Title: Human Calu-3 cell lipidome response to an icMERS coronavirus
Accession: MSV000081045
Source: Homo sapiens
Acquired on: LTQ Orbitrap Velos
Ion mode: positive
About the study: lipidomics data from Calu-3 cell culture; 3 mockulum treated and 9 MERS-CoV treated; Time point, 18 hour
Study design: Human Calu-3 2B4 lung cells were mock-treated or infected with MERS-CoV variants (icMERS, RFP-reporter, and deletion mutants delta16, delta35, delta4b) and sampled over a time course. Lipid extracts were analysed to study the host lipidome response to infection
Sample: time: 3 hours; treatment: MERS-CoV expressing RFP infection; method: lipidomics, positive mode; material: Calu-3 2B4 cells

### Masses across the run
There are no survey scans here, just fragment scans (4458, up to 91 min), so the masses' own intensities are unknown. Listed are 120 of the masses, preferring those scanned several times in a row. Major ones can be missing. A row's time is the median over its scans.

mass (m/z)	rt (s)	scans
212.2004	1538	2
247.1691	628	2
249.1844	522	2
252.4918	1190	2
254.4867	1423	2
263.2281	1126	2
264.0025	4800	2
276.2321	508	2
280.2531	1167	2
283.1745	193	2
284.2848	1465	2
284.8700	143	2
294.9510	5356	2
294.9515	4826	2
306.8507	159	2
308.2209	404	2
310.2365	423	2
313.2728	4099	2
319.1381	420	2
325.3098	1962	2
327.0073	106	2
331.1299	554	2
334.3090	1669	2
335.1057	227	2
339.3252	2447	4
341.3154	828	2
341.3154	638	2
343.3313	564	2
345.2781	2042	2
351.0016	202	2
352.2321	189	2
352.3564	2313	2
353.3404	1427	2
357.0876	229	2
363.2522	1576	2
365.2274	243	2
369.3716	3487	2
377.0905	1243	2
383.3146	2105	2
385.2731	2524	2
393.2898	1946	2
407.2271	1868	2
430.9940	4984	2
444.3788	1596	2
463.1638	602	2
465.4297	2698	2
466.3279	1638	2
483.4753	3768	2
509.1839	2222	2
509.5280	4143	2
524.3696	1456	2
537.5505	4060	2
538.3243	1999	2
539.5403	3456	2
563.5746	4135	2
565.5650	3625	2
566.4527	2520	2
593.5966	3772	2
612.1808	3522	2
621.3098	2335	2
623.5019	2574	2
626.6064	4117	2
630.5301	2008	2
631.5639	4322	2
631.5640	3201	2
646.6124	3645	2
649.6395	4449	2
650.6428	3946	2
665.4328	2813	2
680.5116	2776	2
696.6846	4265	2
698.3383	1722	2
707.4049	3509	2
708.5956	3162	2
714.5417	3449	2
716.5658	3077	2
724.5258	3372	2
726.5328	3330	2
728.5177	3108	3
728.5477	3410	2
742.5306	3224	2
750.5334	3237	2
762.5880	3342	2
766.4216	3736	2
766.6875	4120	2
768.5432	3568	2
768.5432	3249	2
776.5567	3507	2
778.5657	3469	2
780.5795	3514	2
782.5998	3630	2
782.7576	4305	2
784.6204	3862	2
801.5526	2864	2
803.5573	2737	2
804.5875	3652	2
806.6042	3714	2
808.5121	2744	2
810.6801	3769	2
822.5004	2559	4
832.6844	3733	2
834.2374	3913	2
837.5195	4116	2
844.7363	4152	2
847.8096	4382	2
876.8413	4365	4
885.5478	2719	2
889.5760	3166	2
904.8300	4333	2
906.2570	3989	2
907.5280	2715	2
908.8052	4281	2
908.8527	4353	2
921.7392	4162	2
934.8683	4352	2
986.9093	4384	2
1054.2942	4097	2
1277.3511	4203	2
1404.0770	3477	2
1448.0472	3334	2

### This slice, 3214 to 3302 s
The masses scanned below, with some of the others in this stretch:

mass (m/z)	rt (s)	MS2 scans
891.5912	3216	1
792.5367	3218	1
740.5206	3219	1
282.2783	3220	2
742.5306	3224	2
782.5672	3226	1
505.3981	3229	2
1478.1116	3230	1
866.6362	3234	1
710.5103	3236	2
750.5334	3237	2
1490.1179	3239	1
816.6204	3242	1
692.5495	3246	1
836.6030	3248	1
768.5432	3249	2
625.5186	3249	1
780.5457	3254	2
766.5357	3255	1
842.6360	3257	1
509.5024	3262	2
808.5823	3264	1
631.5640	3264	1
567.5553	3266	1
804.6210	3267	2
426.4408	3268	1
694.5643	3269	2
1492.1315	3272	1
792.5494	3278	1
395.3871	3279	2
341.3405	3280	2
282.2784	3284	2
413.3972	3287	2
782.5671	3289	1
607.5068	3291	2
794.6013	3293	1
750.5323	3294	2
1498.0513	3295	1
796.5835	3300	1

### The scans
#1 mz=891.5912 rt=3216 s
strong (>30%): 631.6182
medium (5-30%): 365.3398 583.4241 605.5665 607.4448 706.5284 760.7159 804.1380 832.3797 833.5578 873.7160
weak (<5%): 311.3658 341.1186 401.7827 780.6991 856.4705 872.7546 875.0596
Best ion formula, uncertain: C47H88O13P+. This ion alone may not settle the call.
Annotated peaks:
- 631.6182 C46H79+
- 365.3398 C24H45O2+
- 311.3658 C22H47+

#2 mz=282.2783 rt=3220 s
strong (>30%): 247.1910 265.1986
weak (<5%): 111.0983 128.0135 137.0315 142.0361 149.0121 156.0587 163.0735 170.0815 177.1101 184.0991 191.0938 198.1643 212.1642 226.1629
Ion formula C18H36NO+; adduct and structure open. This scan alone may not settle the call. Much of the strong signal is not assigned to this ion.

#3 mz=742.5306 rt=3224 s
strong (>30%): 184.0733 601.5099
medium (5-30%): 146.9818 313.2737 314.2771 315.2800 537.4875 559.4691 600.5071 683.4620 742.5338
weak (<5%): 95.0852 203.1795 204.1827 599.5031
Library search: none. Candidate ion formulas, none certain: C39H78NNaO8P+, score 0.25.

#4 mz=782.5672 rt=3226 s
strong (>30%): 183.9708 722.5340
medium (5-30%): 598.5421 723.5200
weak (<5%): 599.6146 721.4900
Best ion formula, uncertain: C44H81NO8P+. This scan alone may not settle the call. Much of the strong signal is not assigned to this ion.

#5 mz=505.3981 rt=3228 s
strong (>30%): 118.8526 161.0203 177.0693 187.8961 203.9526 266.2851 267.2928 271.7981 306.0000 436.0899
Best ion formula, uncertain: C30H53N2O4+. This scan alone may not settle the call.

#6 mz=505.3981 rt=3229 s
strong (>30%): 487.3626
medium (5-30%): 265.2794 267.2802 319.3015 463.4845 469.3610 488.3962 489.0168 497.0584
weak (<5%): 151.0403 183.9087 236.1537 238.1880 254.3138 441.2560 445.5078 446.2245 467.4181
Best ion formula, uncertain: C30H53N2O4+. This scan alone may not settle the call.

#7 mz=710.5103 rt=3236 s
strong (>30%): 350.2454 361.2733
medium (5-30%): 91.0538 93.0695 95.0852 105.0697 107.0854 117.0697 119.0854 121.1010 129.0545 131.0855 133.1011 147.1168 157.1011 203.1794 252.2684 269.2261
Ion formula C40H73NO7P+; adduct and structure open. Likely class: Glycerophospholipids.
Annotated peaks:
- 361.2733 C23H37O3+
- 350.2454 C17H37NO4P+
- 269.2261 C20H29+
- 252.2684 C17H34N+
- 203.1794 C15H23+
- 157.1011 C12H13+
- 147.1168 C11H15+
- 133.1011 C10H13+
- 131.0855 C10H11+
- 129.0545 C6H9O3+
- 121.1010 C9H13+
- 119.0854 C9H11+
- 117.0697 C9H9+
- 107.0854 C8H11+
- 105.0697 C8H9+
- 95.0852 C7H11+
- 93.0695 C7H9+
- 91.0538 C7H7+

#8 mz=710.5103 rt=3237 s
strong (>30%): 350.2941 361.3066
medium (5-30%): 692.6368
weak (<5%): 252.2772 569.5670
Ion formula C40H73NO7P+; adduct and structure open. Likely class: Glycerophospholipids. This scan alone may not settle the call.

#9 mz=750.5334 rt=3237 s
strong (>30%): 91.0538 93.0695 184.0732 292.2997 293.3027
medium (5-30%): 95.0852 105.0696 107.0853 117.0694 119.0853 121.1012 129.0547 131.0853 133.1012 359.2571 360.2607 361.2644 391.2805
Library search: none. No formula scored well. By mass alone: 133.1012 C10H13+, 131.0853 C10H11+, 129.0547 C6H9O3+, 121.1012 C9H13+, 119.0853 C9H11+, 117.0694 C9H9+, 107.0853 C8H11+, 105.0696 C8H9+, 95.0852 C7H11+, 93.0695 C7H9+, 91.0538 C7H7+.

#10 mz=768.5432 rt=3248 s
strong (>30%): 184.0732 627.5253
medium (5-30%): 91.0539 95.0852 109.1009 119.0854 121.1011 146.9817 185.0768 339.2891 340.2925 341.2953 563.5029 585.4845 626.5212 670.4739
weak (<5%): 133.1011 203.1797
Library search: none. No formula scored well. Precursor loses C2H8NO4P to 627.5253. By mass alone: 121.1011 C9H13+, 119.0854 C9H11+, 109.1009 C8H13+, 95.0852 C7H11+, 91.0539 C7H7+.

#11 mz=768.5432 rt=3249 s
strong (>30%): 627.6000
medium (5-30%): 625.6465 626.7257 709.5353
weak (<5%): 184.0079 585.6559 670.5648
Ion formula C43H77NO8P+; adduct and structure open. The selected precursor is its M+2 isotope peak.

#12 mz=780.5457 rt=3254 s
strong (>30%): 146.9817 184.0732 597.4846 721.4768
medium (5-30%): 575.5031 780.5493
Best ion formula, uncertain: C42H80NNaO8P+. Likely class: Glycerophospholipids.
Annotated peaks:
- 780.5493 C42H80NNaO8P+ (precursor)
- 721.4768 C39H71NaO8P+
- 575.5031 C37H67O4+
- 146.9817 C2H5NaO4P+

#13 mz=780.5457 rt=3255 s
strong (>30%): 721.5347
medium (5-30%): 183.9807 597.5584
Best ion formula, uncertain: C42H80NNaO8P+. This scan alone may not settle the call.

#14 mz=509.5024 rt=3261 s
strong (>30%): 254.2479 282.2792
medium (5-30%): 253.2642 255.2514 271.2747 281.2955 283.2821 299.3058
Ion C32H65N2O2+, likely [M+H]+ of C32H64N2O2; structure open. Likely class: Fatty Acyls.
Ranked candidates for C32H64N2O2 [M+H]+:
- N-[2-(tetradecanoylamino)ethyl]hexadecanamide, CCCCCCCCCCCCCCCC(=O)NCCNC(=O)CCCCCCCCCCCCC 50%
- not listed 50%
Annotated peaks:
- 299.3058 C18H39N2O+
- 282.2792 C18H36NO+
- 281.2955 C18H37N2+
- 271.2747 C16H35N2O+
- 254.2479 C16H32NO+
- 253.2642 C16H33N2+

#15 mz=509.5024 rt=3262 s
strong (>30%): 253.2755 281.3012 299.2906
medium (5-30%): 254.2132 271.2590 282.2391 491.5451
Ion formula C32H65N2O2+; adduct and structure open. This scan alone may not settle the call. Much of the strong signal is not assigned to this ion.

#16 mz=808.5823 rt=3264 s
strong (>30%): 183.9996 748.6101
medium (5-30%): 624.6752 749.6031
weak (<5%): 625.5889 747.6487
Best ion formula, uncertain: C46H83NO8P+.
Annotated peaks:
- 183.9996 C3H7NO6P+

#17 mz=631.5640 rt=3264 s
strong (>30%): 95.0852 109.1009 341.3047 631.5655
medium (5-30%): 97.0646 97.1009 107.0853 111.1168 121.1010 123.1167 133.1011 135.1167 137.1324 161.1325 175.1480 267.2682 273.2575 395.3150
Ion C41H75O4+, likely [M+H-H2O]+ of C41H76O5; structure open. Likely class: Glycerolipids.
Annotated peaks:
- 631.5655 C41H75O4+ (precursor)
- 395.3150 C24H43O4+
- 341.3047 C21H41O3+
- 273.2575 C20H33+
- 267.2682 C18H35O+
- 175.1480 C13H19+
- 161.1325 C12H17+
- 137.1324 C10H17+
- 135.1167 C10H15+
- 133.1011 C10H13+
- 123.1167 C9H15+
- 121.1010 C9H13+
- 111.1168 C8H15+
- 109.1009 C8H13+
- 107.0853 C8H11+
- 97.1009 C7H13+
- 97.0646 C6H9O+
- 95.0852 C7H11+

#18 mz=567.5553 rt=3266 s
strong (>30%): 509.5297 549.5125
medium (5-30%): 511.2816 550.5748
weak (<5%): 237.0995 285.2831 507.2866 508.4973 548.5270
Likely inorganic or metal-containing ion. This scan alone may not settle the call.

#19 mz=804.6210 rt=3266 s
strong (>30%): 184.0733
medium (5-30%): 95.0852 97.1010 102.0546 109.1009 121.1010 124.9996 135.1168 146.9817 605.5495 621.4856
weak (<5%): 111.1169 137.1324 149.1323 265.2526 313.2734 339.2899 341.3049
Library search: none. No formula scored well. By mass alone: 135.1168 C10H15+, 121.1010 C9H13+, 109.1009 C8H13+, 102.0546 C4H8NO2+, 97.1010 C7H13+, 95.0852 C7H11+.

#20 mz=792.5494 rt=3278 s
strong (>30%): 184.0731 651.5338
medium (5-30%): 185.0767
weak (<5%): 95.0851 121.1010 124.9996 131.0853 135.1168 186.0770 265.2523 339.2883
Best ion formula, uncertain: C45H79NO8P+. Likely class: Glycerophospholipids.
Annotated peaks:
- 651.5338 C43H71O4+
- 184.0731 C5H15NO4P+

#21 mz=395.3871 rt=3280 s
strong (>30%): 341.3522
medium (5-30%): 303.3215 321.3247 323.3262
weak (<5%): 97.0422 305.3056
Best ion formula, uncertain: C26H51O2+. This scan alone may not settle the call.

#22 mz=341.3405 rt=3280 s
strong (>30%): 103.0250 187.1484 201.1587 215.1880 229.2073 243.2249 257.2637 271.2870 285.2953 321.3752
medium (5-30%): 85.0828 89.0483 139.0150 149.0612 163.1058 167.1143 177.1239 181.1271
Ion formula C22H45O2+; adduct and structure open. This scan alone may not settle the call. Much of the strong signal is not assigned to this ion.

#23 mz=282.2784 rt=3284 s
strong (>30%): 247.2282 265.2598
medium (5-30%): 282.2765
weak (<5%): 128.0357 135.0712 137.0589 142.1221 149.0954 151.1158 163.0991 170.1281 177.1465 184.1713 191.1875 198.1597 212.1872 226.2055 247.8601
Best ion formula, uncertain: C18H36NO+. Much of the strong signal is not assigned to this ion.

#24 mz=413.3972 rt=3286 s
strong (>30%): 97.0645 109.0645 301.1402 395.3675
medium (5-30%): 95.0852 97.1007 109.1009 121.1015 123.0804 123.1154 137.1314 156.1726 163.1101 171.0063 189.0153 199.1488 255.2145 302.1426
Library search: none. No formula scored well. By mass alone: 123.0804 C8H11O+, 121.1015 C9H13+, 109.1009 C8H13+, 109.0645 C7H9O+, 97.1007 C7H13+, 97.0645 C6H9O+, 95.0852 C7H11+.

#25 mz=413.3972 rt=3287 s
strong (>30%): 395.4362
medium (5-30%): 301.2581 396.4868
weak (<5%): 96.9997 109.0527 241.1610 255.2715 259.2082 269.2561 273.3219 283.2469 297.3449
Best ion formula, uncertain: C26H53O3+. This scan alone may not settle the call.

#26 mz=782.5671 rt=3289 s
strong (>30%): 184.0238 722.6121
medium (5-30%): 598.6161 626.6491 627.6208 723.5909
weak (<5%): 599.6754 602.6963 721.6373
[M+H]+ of PC 36:4, C44H80NO8P.
Annotated peaks:
- 184.0238 C7H6NO5+

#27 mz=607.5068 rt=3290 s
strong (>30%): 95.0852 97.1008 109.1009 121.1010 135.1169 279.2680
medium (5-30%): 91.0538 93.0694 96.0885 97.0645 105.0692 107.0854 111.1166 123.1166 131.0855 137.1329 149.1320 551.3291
Best ion formula, uncertain: C41H67O3+.
Annotated peaks:
- 279.2680 C19H35O+
- 149.1320 C11H17+
- 137.1329 C10H17+
- 135.1169 C10H15+
- 131.0855 C10H11+
- 123.1166 C9H15+
- 121.1010 C9H13+
- 111.1166 C8H15+
- 109.1009 C8H13+
- 107.0854 C8H11+
- 105.0692 C8H9+
- 97.1008 C7H13+
- 97.0645 C6H9O+
- 95.0852 C7H11+
- 93.0694 C7H9+
- 91.0538 C7H7+

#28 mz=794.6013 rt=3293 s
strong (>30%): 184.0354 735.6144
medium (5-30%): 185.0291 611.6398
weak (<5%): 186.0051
Ion formula C46H85NO7P+; adduct and structure open. This scan alone may not settle the call.

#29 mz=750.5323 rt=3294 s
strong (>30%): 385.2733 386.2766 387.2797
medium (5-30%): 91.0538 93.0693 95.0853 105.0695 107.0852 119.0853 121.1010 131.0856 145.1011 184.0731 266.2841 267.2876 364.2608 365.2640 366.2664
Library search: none. No formula scored well. By mass alone: 145.1011 C11H13+, 131.0856 C10H11+, 121.1010 C9H13+, 119.0853 C9H11+, 107.0852 C8H11+, 105.0695 C8H9+, 95.0853 C7H11+, 93.0693 C7H9+, 91.0538 C7H7+.

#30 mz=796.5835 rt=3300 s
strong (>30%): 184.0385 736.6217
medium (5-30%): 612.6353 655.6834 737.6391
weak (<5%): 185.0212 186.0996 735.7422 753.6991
Best ion formula, uncertain: C45H83NO8P+.
Annotated peaks:
- 184.0385 C11H6NO2+

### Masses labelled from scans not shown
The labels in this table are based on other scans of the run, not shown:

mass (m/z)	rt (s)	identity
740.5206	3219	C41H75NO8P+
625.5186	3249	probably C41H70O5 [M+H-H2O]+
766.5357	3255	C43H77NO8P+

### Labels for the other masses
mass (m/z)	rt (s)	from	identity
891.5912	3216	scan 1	tentatively C47H88O13P+
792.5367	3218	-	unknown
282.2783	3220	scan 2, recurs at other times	probably C18H36NO+ (the spectrum may be mixed) (perhaps background, or a peak's tail)
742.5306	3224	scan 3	unknown
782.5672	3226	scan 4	tentatively C44H81NO8P+ (the spectrum may be mixed)
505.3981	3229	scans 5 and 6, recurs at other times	tentatively C30H53N2O4+ (perhaps background, or a peak's tail)
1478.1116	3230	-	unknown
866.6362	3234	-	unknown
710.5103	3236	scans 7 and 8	C40H73NO7P+
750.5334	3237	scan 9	unknown
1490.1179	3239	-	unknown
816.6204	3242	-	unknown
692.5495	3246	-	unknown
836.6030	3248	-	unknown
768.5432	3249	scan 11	perhaps an isotope peak of C43H77NO8P+
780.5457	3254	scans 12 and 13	tentatively C42H80NNaO8P+
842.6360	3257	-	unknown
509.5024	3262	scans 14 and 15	probably C32H64N2O2 [M+H]+
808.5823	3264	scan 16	tentatively C46H83NO8P+
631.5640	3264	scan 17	probably C41H76O5 [M+H-H2O]+
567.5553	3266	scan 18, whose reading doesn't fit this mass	unknown
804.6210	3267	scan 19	unknown
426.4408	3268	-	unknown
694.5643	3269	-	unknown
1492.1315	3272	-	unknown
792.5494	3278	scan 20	tentatively C45H79NO8P+
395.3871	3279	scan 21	tentatively C26H51O2+
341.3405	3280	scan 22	probably C22H45O2+ (the spectrum may be mixed)
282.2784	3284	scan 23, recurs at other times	tentatively C18H36NO+ (the spectrum may be mixed) (perhaps background, or a peak's tail)
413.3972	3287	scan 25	tentatively C26H53O3+
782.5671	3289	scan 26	PC 36:4, C44H80NO8P [M+H]+
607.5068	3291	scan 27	tentatively C41H67O3+
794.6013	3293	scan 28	probably C46H85NO7P+
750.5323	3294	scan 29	unknown
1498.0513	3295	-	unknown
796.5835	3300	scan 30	tentatively C45H83NO8P+